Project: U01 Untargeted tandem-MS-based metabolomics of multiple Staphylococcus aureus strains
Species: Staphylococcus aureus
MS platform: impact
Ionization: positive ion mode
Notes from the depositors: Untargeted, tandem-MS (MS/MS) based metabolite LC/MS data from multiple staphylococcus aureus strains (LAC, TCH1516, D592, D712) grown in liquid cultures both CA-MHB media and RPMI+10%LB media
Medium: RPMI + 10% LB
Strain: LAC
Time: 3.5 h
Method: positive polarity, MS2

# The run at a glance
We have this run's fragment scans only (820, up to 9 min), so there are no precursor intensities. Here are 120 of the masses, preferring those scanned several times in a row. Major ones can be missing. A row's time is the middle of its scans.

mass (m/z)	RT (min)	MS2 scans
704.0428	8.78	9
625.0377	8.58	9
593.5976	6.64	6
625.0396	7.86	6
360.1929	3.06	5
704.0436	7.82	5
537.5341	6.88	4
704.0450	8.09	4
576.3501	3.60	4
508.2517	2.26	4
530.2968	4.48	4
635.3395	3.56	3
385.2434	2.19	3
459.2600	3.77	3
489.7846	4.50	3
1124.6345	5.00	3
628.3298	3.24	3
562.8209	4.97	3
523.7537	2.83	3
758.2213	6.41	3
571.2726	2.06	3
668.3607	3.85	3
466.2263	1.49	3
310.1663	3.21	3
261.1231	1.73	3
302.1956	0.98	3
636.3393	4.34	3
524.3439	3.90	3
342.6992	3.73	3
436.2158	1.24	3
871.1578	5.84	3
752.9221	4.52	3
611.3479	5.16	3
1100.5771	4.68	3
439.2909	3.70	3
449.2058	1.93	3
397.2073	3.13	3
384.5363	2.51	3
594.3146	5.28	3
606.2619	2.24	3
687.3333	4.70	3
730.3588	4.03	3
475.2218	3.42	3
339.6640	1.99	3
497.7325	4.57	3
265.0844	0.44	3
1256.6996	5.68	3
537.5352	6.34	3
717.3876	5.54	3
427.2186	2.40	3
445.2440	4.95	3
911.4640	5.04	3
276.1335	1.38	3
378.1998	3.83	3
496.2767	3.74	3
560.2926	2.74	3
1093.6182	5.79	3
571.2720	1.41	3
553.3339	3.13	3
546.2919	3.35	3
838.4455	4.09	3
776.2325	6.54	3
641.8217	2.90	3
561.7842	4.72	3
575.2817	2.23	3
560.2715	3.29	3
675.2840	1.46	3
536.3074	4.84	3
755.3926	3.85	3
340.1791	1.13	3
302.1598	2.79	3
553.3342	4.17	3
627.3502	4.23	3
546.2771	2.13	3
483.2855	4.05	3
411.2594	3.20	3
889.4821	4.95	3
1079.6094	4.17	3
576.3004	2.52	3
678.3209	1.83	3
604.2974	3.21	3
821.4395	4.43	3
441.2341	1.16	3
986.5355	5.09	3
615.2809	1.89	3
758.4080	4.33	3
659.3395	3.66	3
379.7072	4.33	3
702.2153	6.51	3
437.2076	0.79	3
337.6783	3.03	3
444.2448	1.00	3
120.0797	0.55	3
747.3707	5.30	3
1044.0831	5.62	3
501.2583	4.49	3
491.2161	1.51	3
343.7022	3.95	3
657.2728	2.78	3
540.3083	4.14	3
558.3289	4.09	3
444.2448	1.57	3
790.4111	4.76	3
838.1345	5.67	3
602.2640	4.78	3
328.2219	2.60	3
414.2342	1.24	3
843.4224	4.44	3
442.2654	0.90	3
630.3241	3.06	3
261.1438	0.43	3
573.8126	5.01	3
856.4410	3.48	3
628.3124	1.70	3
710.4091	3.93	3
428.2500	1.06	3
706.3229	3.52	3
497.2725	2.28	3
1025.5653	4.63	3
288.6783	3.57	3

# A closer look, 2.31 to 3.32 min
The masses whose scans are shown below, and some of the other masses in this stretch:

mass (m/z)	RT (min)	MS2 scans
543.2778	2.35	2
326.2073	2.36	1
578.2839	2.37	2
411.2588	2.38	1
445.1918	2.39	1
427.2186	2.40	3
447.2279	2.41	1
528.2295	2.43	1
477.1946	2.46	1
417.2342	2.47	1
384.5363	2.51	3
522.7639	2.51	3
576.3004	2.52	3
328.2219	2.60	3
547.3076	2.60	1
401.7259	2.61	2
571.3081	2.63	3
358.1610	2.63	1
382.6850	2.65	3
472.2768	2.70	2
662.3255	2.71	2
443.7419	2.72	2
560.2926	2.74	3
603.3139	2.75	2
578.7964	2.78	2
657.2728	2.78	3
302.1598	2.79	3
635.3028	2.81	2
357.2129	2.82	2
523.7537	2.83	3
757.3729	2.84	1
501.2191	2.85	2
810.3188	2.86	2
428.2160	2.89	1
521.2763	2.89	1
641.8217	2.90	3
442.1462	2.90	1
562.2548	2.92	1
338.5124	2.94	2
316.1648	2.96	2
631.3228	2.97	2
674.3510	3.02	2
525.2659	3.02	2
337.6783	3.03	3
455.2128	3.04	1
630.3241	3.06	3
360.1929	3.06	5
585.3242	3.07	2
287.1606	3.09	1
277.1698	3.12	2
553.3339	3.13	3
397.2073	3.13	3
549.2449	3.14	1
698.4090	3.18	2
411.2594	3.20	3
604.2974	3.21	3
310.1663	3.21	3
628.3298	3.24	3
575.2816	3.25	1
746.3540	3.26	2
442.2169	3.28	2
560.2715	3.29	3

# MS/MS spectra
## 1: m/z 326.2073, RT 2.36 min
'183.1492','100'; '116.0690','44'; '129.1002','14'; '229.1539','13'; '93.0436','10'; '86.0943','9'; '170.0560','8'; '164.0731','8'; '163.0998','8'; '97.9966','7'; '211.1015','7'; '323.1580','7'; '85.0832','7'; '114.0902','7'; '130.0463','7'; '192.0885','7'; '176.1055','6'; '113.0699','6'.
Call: Best ion formula, uncertain: C16H28N3O4+.
Peak formulas, by exact mass:
- 229.1539: C11H21N2O3+ loss of C5H7NO
- 183.1492: C10H19N2O+
- 176.1055: C11H14NO+
- 170.0560: C6H8N3O3+
- 129.1002: C6H13N2O+
- 116.0690: C5H10NO2+
- 114.0902: C6H12NO+
- 113.0699: C5H9N2O+
- 93.0436: C5H5N2+
Ranked candidates for C16H27N3O4 [M+H]+:
- 0.19 Pro-Ile-Pro, CCC(C)C(NC(=O)C1CCCN1)C(=O)N1CCCC1C(=O)O
- 0.15 Pro-Leu-Pro, CC(C)CC(NC(=O)C1CCCN1)C(=O)N1CCCC1C(=O)O
- 0.66 not listed

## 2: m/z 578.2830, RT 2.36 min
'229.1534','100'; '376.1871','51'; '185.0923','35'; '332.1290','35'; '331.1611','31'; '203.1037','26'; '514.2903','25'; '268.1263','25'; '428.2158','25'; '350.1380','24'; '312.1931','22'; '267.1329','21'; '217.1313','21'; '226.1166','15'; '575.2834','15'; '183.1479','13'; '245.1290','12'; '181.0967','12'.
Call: Likely formula C24H43N5O9S ([M+H]+, ion C24H44N5O9S+).
Peak formulas, by exact mass:
- 350.1380: C13H24N3O6S+
- 268.1263: C12H18N3O4+
- 267.1329: C13H19N2O4+
- 229.1534: C11H21N2O3+
- 226.1166: C10H16N3O3+
- 217.1313: C13H17N2O+
- 185.0923: C8H13N2O3+
- 183.1479: C10H19N2O+
- 181.0967: C9H13N2O2+

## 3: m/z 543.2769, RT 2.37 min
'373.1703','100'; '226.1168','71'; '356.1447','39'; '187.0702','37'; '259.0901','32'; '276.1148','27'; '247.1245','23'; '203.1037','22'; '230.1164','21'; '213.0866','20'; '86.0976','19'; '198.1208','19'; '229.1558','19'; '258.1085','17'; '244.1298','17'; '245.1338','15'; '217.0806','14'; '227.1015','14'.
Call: Likely formula C23H38N6O9 ([M+H]+, ion C23H39N6O9+). A better scan would help confirm this.
Peak formulas, by exact mass:
- 373.1703: C15H25N4O7+
- 276.1148: C5H18N5O8+
- 259.0901: C10H15N2O6+
- 245.1338: C8H17N6O3+
- 230.1164: C14H16NO2+
- 226.1168: C10H16N3O3+
- 203.1037: C9H11N6+

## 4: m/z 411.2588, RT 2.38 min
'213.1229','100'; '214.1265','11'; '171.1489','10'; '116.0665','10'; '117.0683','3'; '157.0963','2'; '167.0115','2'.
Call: Likely CC(C)C(N)C(=O)NC(C(=O)N1CCCC1C(=O)N1CCCC1C(=O)O)C(C)C or a close isomer (C20H34N4O5, [M+H]+). Class: Polypeptides.
Peak formulas, by exact mass:
- 213.1229: C10H17N2O3+
- 171.1489: C9H19N2O+

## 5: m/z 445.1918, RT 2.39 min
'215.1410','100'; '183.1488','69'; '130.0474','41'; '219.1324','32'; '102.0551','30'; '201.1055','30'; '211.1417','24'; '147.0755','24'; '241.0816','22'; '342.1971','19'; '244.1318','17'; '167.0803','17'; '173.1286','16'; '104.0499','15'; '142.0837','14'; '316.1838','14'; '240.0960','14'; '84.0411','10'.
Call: Low-mass fragments fit 104.0499 C7H6N+, 102.0551 C4H8NO2+. No formula scored well. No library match.

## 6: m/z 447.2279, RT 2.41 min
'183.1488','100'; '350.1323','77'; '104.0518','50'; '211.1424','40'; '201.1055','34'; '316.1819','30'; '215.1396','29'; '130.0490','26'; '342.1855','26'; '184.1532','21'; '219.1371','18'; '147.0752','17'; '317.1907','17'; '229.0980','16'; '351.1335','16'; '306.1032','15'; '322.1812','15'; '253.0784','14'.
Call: Likely formula C19H34N4O6S ([M+H]+, ion C19H35N4O6S+). A better scan would help confirm this.
Peak formulas, by exact mass:
- 342.1855: C16H28N3O3S+
- 322.1812: C18H28NO2S+
- 316.1819: C18H26N3S+
- 219.1371: C14H19O2+
- 215.1396: C10H19N2O3+
- 211.1424: C11H19N2O2+
- 201.1055: C9H17N2OS+
- 183.1488: C10H19N2O+
- 147.0752: C5H11N2O3+
- 130.0490: C5H8NO3+
- 104.0518: C4H10NS+

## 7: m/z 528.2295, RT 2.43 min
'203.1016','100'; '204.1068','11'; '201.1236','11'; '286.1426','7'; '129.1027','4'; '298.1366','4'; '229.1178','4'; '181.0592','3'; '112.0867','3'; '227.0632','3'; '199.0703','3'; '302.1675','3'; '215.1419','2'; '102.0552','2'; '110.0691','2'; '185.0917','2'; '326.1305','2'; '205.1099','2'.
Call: Best ion formula, uncertain: C22H34N5O10+. A better scan would help confirm this.
Peak formulas, by exact mass:
- 286.1426: C17H20NO3+
- 203.1016: C8H15N2O4+
- 201.1236: C9H17N2O3+
- 129.1027: C6H13N2O+

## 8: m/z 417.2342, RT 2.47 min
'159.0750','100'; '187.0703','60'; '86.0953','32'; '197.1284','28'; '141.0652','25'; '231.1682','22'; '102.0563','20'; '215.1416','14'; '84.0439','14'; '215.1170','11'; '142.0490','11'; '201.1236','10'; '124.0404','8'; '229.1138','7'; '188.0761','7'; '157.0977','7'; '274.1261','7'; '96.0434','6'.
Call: Likely formula C18H32N4O7 ([M+H]+, ion C18H33N4O7+).
Peak formulas, by exact mass:
- 274.1261: C12H20NO6+
- 231.1682: C11H23N2O3+
- 229.1138: C5H17N4O6+
- 215.1416: C15H19O+
- 215.1170: C13H15N2O+
- 201.1236: C9H17N2O3+
- 197.1284: C10H17N2O2+
- 187.0703: C7H11N2O4+
- 159.0750: C6H11N2O3+
- 157.0977: C7H13N2O2+
- 142.0490: C6H8NO3+
- 141.0652: C6H9N2O2+
- 96.0434: C5H6NO+
- 86.0953: C5H12N+
- 84.0439: C4H6NO+

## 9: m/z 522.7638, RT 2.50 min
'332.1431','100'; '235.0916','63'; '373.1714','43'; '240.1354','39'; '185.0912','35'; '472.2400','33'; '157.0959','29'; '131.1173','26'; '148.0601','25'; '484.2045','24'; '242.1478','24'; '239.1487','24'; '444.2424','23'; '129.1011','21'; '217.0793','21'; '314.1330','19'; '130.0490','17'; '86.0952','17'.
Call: Low-mass fragments fit 130.0490 C5H8NO3+, 86.0952 C5H12N+. Often a marker: 86.0952 (leucine or isoleucine immonium); isomers are possible. No formula scored well. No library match.

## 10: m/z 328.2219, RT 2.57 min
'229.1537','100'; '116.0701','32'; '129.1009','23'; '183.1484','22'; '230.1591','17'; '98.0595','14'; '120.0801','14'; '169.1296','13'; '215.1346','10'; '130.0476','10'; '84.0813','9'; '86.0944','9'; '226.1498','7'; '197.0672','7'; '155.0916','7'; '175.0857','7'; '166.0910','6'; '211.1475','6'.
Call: Best ion formula, uncertain: C16H30N3O4+.
Peak formulas, by exact mass:
- 229.1537: C11H21N2O3+ loss of C5H9NO
- 183.1484: C10H19N2O+
- 175.0857: C10H11N2O+
- 129.1009: C6H13N2O+
- 120.0801: C8H10N+
- 116.0701: C5H10NO2+
- 98.0595: C5H8NO+
- 84.0813: C5H10N+
Ranked candidates for C16H29N3O4 [M+H]+:
- 0.20 Diprotin B, CC(C)CC(NC(=O)C1CCCN1C(=O)C(N)C(C)C)C(=O)O
- 0.10 CCC(C)C(NC(=O)C1CCCN1C(=O)C(N)C(C)C)C(=O)O
- 0.06 Val-Leu-Pro, CC(C)CC(NC(=O)C(N)C(C)C)C(=O)N1CCCC1C(=O)O
- 0.03 Val-Ile-Pro, CCC(C)C(NC(=O)C(N)C(C)C)C(=O)N1CCCC1C(=O)O
- 0.61 not listed

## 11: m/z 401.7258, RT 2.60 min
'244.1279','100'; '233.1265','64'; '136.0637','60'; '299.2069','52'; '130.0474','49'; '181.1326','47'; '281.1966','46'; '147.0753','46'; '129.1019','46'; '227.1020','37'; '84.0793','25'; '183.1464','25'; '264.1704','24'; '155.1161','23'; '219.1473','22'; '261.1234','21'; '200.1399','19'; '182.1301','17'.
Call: Low-mass fragments fit 84.0793 C5H10N+. Often a marker: 84.0793 (lysine or pipecolate immonium); isomers are possible. No formula scored well. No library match.

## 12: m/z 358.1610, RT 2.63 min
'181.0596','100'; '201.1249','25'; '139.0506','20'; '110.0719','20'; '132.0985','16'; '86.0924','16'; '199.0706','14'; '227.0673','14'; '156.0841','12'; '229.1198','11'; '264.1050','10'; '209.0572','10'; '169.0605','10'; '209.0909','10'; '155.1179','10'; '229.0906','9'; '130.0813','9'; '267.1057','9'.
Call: Best ion formula, uncertain: C15H24N3O7+. A better scan would help confirm this.
Peak formulas, by exact mass:
- 264.1050: C10H18NO7+ loss of C5H6N2
- 209.0909: C10H13N2O3+
- 199.0706: C8H11N2O4+
- 181.0596: C8H9N2O3+
- 169.0605: C7H9N2O3+
- 155.1179: C8H15N2O+
- 139.0506: C6H7N2O2+

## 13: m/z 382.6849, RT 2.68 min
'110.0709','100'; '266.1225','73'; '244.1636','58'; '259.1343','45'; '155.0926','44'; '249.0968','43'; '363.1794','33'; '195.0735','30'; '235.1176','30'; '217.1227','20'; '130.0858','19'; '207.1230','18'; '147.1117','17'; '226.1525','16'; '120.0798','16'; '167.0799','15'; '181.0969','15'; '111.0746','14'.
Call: No formula scored well. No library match.

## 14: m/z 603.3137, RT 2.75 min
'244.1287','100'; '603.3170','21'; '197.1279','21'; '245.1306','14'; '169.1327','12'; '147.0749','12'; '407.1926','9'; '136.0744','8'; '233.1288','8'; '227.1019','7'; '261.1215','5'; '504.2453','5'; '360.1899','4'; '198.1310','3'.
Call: Likely CC(C)C(N)C(=O)N1CCCC1C(=O)NC(Cc1ccc(O)cc1)C(=O)N1CCCC1C(=O)NC(CCC(N)=O)C(=O)O or a close isomer (C29H42N6O8, [M+H]+).
Peak formulas, by exact mass:
- 603.3170: C29H43N6O8+ precursor
- 360.1899: C19H26N3O4+
- 261.1215: C14H17N2O3+
- 244.1287: C10H18N3O4+
- 233.1288: C13H17N2O2+
- 197.1279: C10H17N2O2+
- 169.1327: C9H17N2O+
- 147.0749: C5H11N2O3+
- 136.0744: C8H10NO+

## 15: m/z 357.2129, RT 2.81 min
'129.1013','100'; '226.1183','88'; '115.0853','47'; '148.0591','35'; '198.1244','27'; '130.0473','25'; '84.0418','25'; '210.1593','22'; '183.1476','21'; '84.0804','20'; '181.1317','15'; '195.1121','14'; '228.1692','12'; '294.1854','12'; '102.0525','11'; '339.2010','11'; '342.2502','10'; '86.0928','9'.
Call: Likely formula C16H28N4O5 ([M+H]+, ion C16H29N4O5+).
Peak formulas, by exact mass:
- 339.2010: C16H27N4O4+ loss of H2O
- 228.1692: C11H22N3O2+
- 226.1183: C10H16N3O3+
- 210.1593: C11H20N3O+
- 195.1121: C10H15N2O2+
- 183.1476: C10H19N2O+
- 181.1317: C10H17N2O+
- 148.0591: C5H10NO4+
- 129.1013: C6H13N2O+
- 115.0853: C5H11N2O+
- 84.0804: C5H10N+
Ranked candidates for C16H28N4O5 [M+H]+:
- 0.16 Pro-Gln-Ile, CCC(C)C(NC(=O)C(CCC(N)=O)NC(=O)C1CCCN1)C(=O)O
- 0.84 not listed

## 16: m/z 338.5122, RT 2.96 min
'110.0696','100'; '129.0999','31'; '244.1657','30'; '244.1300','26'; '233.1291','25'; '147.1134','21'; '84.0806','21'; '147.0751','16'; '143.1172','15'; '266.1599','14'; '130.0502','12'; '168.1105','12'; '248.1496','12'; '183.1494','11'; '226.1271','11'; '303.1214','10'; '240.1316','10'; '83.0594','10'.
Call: Low-mass fragments fit 84.0806 C5H10N+. Often a marker: 84.0806 (lysine or pipecolate immonium); isomers are possible. No formula scored well. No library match.

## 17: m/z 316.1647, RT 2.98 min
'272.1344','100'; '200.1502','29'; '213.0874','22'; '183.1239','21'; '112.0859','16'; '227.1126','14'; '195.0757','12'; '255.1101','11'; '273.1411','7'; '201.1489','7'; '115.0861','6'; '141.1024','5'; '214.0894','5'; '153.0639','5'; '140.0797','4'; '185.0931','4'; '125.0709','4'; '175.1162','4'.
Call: Low-mass fragments fit 141.1024 C7H13N2O+, 115.0861 C5H11N2O+. No formula scored well. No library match.

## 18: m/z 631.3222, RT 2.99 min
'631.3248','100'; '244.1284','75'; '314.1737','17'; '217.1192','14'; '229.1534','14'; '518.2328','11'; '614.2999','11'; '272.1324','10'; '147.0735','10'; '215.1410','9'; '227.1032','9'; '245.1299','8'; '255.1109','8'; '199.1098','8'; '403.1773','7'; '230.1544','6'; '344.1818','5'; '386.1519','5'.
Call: Likely formula C26H46N8O8S ([M+H]+, ion C26H47N8O8S+). A better scan would help confirm this.
Peak formulas, by exact mass:
- 631.3248: C26H47N8O8S+ precursor
- 518.2328: C20H36N7O7S+
- 386.1519: C16H24N3O8+
- 229.1534: C11H21N2O3+
- 217.1192: C10H13N6+
- 215.1410: C15H19O+
- 199.1098: C14H15O+

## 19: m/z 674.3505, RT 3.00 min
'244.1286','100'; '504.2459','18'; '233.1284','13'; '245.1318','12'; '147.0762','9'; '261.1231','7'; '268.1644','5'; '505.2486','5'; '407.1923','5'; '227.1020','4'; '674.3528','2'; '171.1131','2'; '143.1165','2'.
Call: Tentatively CC(N)C(=O)NC(C(=O)N1CCCC1C(=O)NC(Cc1ccc(O)cc1)C(=O)N1CCCC1C(=O)NC(CCC(N)=O)C(=O)O)C(C)C or a related isomer (C32H47N7O9, [M+H]+).
Peak formulas, by exact mass:
- 674.3528: C32H48N7O9+ precursor
- 268.1644: C13H22N3O3+
- 261.1231: C14H17N2O3+
- 233.1284: C13H17N2O2+
- 147.0762: C5H11N2O3+

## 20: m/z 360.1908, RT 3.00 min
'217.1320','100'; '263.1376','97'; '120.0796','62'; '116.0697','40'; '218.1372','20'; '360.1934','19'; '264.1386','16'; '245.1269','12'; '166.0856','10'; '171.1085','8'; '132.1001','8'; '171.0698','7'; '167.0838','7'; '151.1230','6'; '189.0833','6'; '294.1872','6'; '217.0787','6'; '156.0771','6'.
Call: Tentatively Pro-Phe-Pro, O=C(NC(Cc1ccccc1)C(=O)N1CCCC1C(=O)O)C1CCCN1 or a related isomer (C19H25N3O4, [M+H]+). Class: Polypeptides.
Peak formulas, by exact mass:
- 360.1934: C19H26N3O4+ precursor
- 263.1376: C14H19N2O3+ loss of C5H7NO
- 245.1269: C14H17N2O2+
- 217.1320: C13H17N2O+
- 167.0838: C13H11+
- 166.0856: C9H12NO2+
- 151.1230: C9H15N2+
- 132.1001: C6H14NO2+
- 120.0796: C8H10N+
- 116.0697: C5H10NO2+

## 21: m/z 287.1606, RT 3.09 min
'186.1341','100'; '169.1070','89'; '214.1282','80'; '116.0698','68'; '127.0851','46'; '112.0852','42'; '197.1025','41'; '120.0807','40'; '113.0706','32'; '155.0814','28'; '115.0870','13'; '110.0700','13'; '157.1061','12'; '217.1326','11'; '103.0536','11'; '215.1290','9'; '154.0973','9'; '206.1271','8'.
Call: Low-mass fragments fit 120.0807 C8H10N+, 116.0698 C5H10NO2+, 115.0870 C5H11N2O+, 113.0706 C5H9N2O+, 103.0536 C8H7+. Often a marker: 120.0807 (phenylalanine immonium); isomers are possible. No formula scored well. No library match.

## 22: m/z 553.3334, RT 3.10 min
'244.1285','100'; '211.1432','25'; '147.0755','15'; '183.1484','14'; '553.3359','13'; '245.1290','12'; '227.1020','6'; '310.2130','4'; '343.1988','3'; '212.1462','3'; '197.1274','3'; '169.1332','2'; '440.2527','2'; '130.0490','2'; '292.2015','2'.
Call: Tentatively CC(C)CC(N)C(=O)N1CCCC1C(=O)NC(C(=O)N1CCCC1C(=O)NC(CCC(N)=O)C(=O)O)C(C)C or a related isomer (C26H44N6O7, [M+H]+).
Peak formulas, by exact mass:
- 553.3359: C26H45N6O7+ precursor
- 244.1285: C10H18N3O4+
- 211.1432: C11H19N2O2+
- 183.1484: C10H19N2O+
- 147.0755: C5H11N2O3+

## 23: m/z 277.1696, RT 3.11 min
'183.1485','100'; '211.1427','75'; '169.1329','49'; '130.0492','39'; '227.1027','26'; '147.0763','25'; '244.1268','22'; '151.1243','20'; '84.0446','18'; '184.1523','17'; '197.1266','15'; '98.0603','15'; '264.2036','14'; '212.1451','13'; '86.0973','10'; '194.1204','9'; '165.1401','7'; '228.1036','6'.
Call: Low-mass fragments fit 86.0973 C5H12N+, 84.0446 C4H6NO+. Often a marker: 84.0446 (glutamate or glutamine fragment); isomers are possible. No formula scored well. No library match.

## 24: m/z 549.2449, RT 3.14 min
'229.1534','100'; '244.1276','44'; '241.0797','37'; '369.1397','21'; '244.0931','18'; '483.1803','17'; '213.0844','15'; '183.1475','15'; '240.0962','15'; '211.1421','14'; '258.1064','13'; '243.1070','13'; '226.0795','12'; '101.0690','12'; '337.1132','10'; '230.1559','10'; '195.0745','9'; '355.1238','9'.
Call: Low-mass fragments fit 101.0690 C4H9N2O+. No formula scored well. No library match.

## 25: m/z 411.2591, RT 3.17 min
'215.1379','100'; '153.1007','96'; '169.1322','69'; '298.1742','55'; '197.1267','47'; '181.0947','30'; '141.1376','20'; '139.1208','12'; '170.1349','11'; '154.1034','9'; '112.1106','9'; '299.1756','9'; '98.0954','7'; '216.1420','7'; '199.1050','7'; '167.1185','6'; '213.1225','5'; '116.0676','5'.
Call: Likely formula C20H34N4O5 ([M+H]+, ion C20H35N4O5+).
Peak formulas, by exact mass:
- 298.1742: C14H24N3O4+
- 215.1379: C10H19N2O3+
- 213.1225: C10H17N2O3+
- 199.1050: C9H15N2O3+
- 197.1267: C10H17N2O2+
- 181.0947: C9H13N2O2+
- 169.1322: C9H17N2O+
- 153.1007: C8H13N2O+
- 141.1376: C8H17N2+
- 112.1106: C7H14N+
- 98.0954: C6H12N+

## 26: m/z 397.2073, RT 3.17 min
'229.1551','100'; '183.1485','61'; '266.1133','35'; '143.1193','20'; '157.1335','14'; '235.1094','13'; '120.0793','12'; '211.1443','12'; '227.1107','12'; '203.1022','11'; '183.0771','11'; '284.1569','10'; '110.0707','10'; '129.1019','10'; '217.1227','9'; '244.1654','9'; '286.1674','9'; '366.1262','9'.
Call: Best ion formula, uncertain: C18H29N4O6+. A better scan would help confirm this.
Peak formulas, by exact mass:
- 284.1569: C13H22N3O4+
- 266.1133: C12H16N3O4+
- 244.1654: C11H22N3O3+
- 229.1551: C11H21N2O3+
- 217.1227: C14H17O2+
- 211.1443: C11H19N2O2+
- 203.1022: C8H15N2O4+
- 183.1485: C10H19N2O+
- 183.0771: C8H11N2O3+
- 157.1335: C8H17N2O+
- 129.1019: C6H13N2O+
- 120.0793: C8H10N+
- 110.0707: C5H8N3+

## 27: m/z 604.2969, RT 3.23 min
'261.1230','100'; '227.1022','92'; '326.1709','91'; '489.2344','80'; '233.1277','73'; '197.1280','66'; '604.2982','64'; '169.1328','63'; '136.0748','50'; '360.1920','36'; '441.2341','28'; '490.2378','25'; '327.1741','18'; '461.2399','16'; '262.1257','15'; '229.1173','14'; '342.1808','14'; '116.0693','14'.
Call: Likely beta-casochemotide-1, CC(C)C(NC(=O)C1CCCN1C(=O)C(N)Cc1ccc(O)cc1)C(=O)NC(CCC(=O)O)C(=O)N1CCCC1C(=O)O or a close isomer (C29H41N5O9, [M+H]+).
Peak formulas, by exact mass:
- 604.2982: C29H42N5O9+ precursor
- 342.1808: C19H24N3O3+
- 261.1230: C14H17N2O3+
- 233.1277: C13H17N2O2+
- 229.1173: C10H17N2O4+
- 227.1022: C10H15N2O4+
- 197.1280: C10H17N2O2+
- 169.1328: C9H17N2O+
- 136.0748: C8H10NO+
- 116.0693: C5H10NO2+

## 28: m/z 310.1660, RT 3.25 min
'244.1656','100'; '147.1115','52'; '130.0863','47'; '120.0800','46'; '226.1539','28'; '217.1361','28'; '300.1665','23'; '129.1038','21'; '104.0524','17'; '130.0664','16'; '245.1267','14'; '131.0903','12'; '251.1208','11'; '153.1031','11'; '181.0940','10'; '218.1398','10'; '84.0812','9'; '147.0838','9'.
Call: Low-mass fragments fit 120.0800 C8H10N+, 84.0812 C5H10N+. Often a marker: 120.0800 (phenylalanine immonium); isomers are possible. No formula scored well. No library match.

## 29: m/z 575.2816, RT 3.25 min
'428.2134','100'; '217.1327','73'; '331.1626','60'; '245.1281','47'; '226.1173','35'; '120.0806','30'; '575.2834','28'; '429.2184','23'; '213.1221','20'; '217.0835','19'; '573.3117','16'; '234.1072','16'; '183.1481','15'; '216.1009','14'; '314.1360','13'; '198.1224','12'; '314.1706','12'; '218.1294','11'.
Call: Tentatively NC(=O)CCC(NC(=O)C1CCCN1C(=O)C1CCCN1C(=O)C(N)Cc1ccccc1)C(=O)NC(CO)C(=O)O or a related isomer (C27H38N6O8, [M+H]+). Class: Polypeptides.
Peak formulas, by exact mass:
- 575.2834: C27H39N6O8+ precursor
- 331.1626: C18H23N2O4+
- 314.1706: C14H24N3O5+
- 245.1281: C14H17N2O2+
- 234.1072: C8H16N3O5+
- 226.1173: C10H16N3O3+
- 217.1327: C13H17N2O+
- 216.1009: C13H14NO2+
- 213.1221: C10H17N2O3+
- 198.1224: C9H16N3O2+
- 183.1481: C10H19N2O+
- 120.0806: C8H10N+
Ranked candidates for C27H38N6O8 [M+H]+:
- 0.43 NC(=O)CCC(NC(=O)C1CCCN1C(=O)C1CCCN1C(=O)C(N)Cc1ccccc1)C(=O)NC(CO)C(=O)O
- 0.57 not listed

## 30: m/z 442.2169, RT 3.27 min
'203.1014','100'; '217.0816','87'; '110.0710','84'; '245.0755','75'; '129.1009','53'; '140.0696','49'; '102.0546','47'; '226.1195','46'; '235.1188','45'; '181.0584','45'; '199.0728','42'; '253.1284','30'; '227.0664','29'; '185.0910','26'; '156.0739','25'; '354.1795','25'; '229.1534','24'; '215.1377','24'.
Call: Low-mass fragments fit 102.0546 C4H8NO2+. Formula candidates: C20H32N3O8+ 0.12. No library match.

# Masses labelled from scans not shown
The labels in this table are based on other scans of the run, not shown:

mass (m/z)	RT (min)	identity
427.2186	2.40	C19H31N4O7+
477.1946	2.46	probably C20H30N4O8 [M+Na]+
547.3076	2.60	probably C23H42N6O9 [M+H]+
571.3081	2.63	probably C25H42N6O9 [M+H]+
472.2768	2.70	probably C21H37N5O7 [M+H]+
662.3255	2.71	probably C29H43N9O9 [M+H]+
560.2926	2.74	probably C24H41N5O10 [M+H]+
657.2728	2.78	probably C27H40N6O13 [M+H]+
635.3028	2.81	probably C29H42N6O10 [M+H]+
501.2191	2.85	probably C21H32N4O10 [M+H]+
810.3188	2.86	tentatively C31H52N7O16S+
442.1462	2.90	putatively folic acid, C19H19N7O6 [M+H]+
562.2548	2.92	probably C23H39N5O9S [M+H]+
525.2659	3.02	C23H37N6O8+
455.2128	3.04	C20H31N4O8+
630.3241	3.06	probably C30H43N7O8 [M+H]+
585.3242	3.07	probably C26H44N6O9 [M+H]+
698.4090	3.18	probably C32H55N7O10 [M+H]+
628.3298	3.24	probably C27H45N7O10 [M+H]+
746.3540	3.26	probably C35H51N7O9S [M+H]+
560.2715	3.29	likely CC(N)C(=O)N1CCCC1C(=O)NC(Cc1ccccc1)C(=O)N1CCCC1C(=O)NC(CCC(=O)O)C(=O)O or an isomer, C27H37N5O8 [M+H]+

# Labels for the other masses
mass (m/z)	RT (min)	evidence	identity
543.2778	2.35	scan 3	probably C23H38N6O9 [M+H]+
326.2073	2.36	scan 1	tentatively C16H28N3O4+
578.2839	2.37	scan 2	probably C24H43N5O9S [M+H]+
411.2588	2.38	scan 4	likely CC(C)C(N)C(=O)NC(C(=O)N1CCCC1C(=O)N1CCCC1C(=O)O)C(C)C or an isomer, C20H34N4O5 [M+H]+
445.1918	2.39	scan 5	not assigned
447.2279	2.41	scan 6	probably C19H34N4O6S [M+H]+
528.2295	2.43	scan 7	tentatively C22H34N5O10+
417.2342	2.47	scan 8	probably C18H32N4O7 [M+H]+
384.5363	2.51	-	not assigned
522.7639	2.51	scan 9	not assigned
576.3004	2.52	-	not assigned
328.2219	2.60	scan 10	tentatively C16H30N3O4+
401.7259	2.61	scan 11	not assigned
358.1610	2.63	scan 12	tentatively C15H24N3O7+
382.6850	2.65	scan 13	not assigned
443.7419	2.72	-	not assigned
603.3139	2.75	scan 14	likely CC(C)C(N)C(=O)N1CCCC1C(=O)NC(Cc1ccc(O)cc1)C(=O)N1CCCC1C(=O)NC(CCC(N)=O)C(=O)O or an isomer, C29H42N6O8 [M+H]+
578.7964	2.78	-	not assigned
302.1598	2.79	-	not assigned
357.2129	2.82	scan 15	probably C16H28N4O5 [M+H]+
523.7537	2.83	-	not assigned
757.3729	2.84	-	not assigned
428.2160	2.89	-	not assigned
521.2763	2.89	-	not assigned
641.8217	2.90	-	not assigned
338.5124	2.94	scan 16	not assigned
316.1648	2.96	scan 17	not assigned
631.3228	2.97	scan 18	probably C26H46N8O8S [M+H]+
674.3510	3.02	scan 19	tentatively CC(N)C(=O)NC(C(=O)N1CCCC1C(=O)NC(Cc1ccc(O)cc1)C(=O)N1CCCC1C(=O)NC(CCC(N)=O)C(=O)O)C(C)C or an isomer, C32H47N7O9 [M+H]+
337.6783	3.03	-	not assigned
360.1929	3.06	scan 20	tentatively Pro-Phe-Pro or an isomer, C19H25N3O4 [M+H]+
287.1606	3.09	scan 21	not assigned
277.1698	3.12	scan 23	not assigned
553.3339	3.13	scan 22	tentatively CC(C)CC(N)C(=O)N1CCCC1C(=O)NC(C(=O)N1CCCC1C(=O)NC(CCC(N)=O)C(=O)O)C(C)C or an isomer, C26H44N6O7 [M+H]+
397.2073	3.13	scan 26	tentatively C18H29N4O6+
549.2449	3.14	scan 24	not assigned
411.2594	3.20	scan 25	probably C20H34N4O5 [M+H]+
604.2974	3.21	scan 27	likely beta-casochemotide-1 or an isomer, C29H41N5O9 [M+H]+
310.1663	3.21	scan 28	not assigned
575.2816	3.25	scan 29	tentatively NC(=O)CCC(NC(=O)C1CCCN1C(=O)C1CCCN1C(=O)C(N)Cc1ccccc1)C(=O)NC(CO)C(=O)O or an isomer, C27H38N6O8 [M+H]+
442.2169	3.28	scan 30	not assigned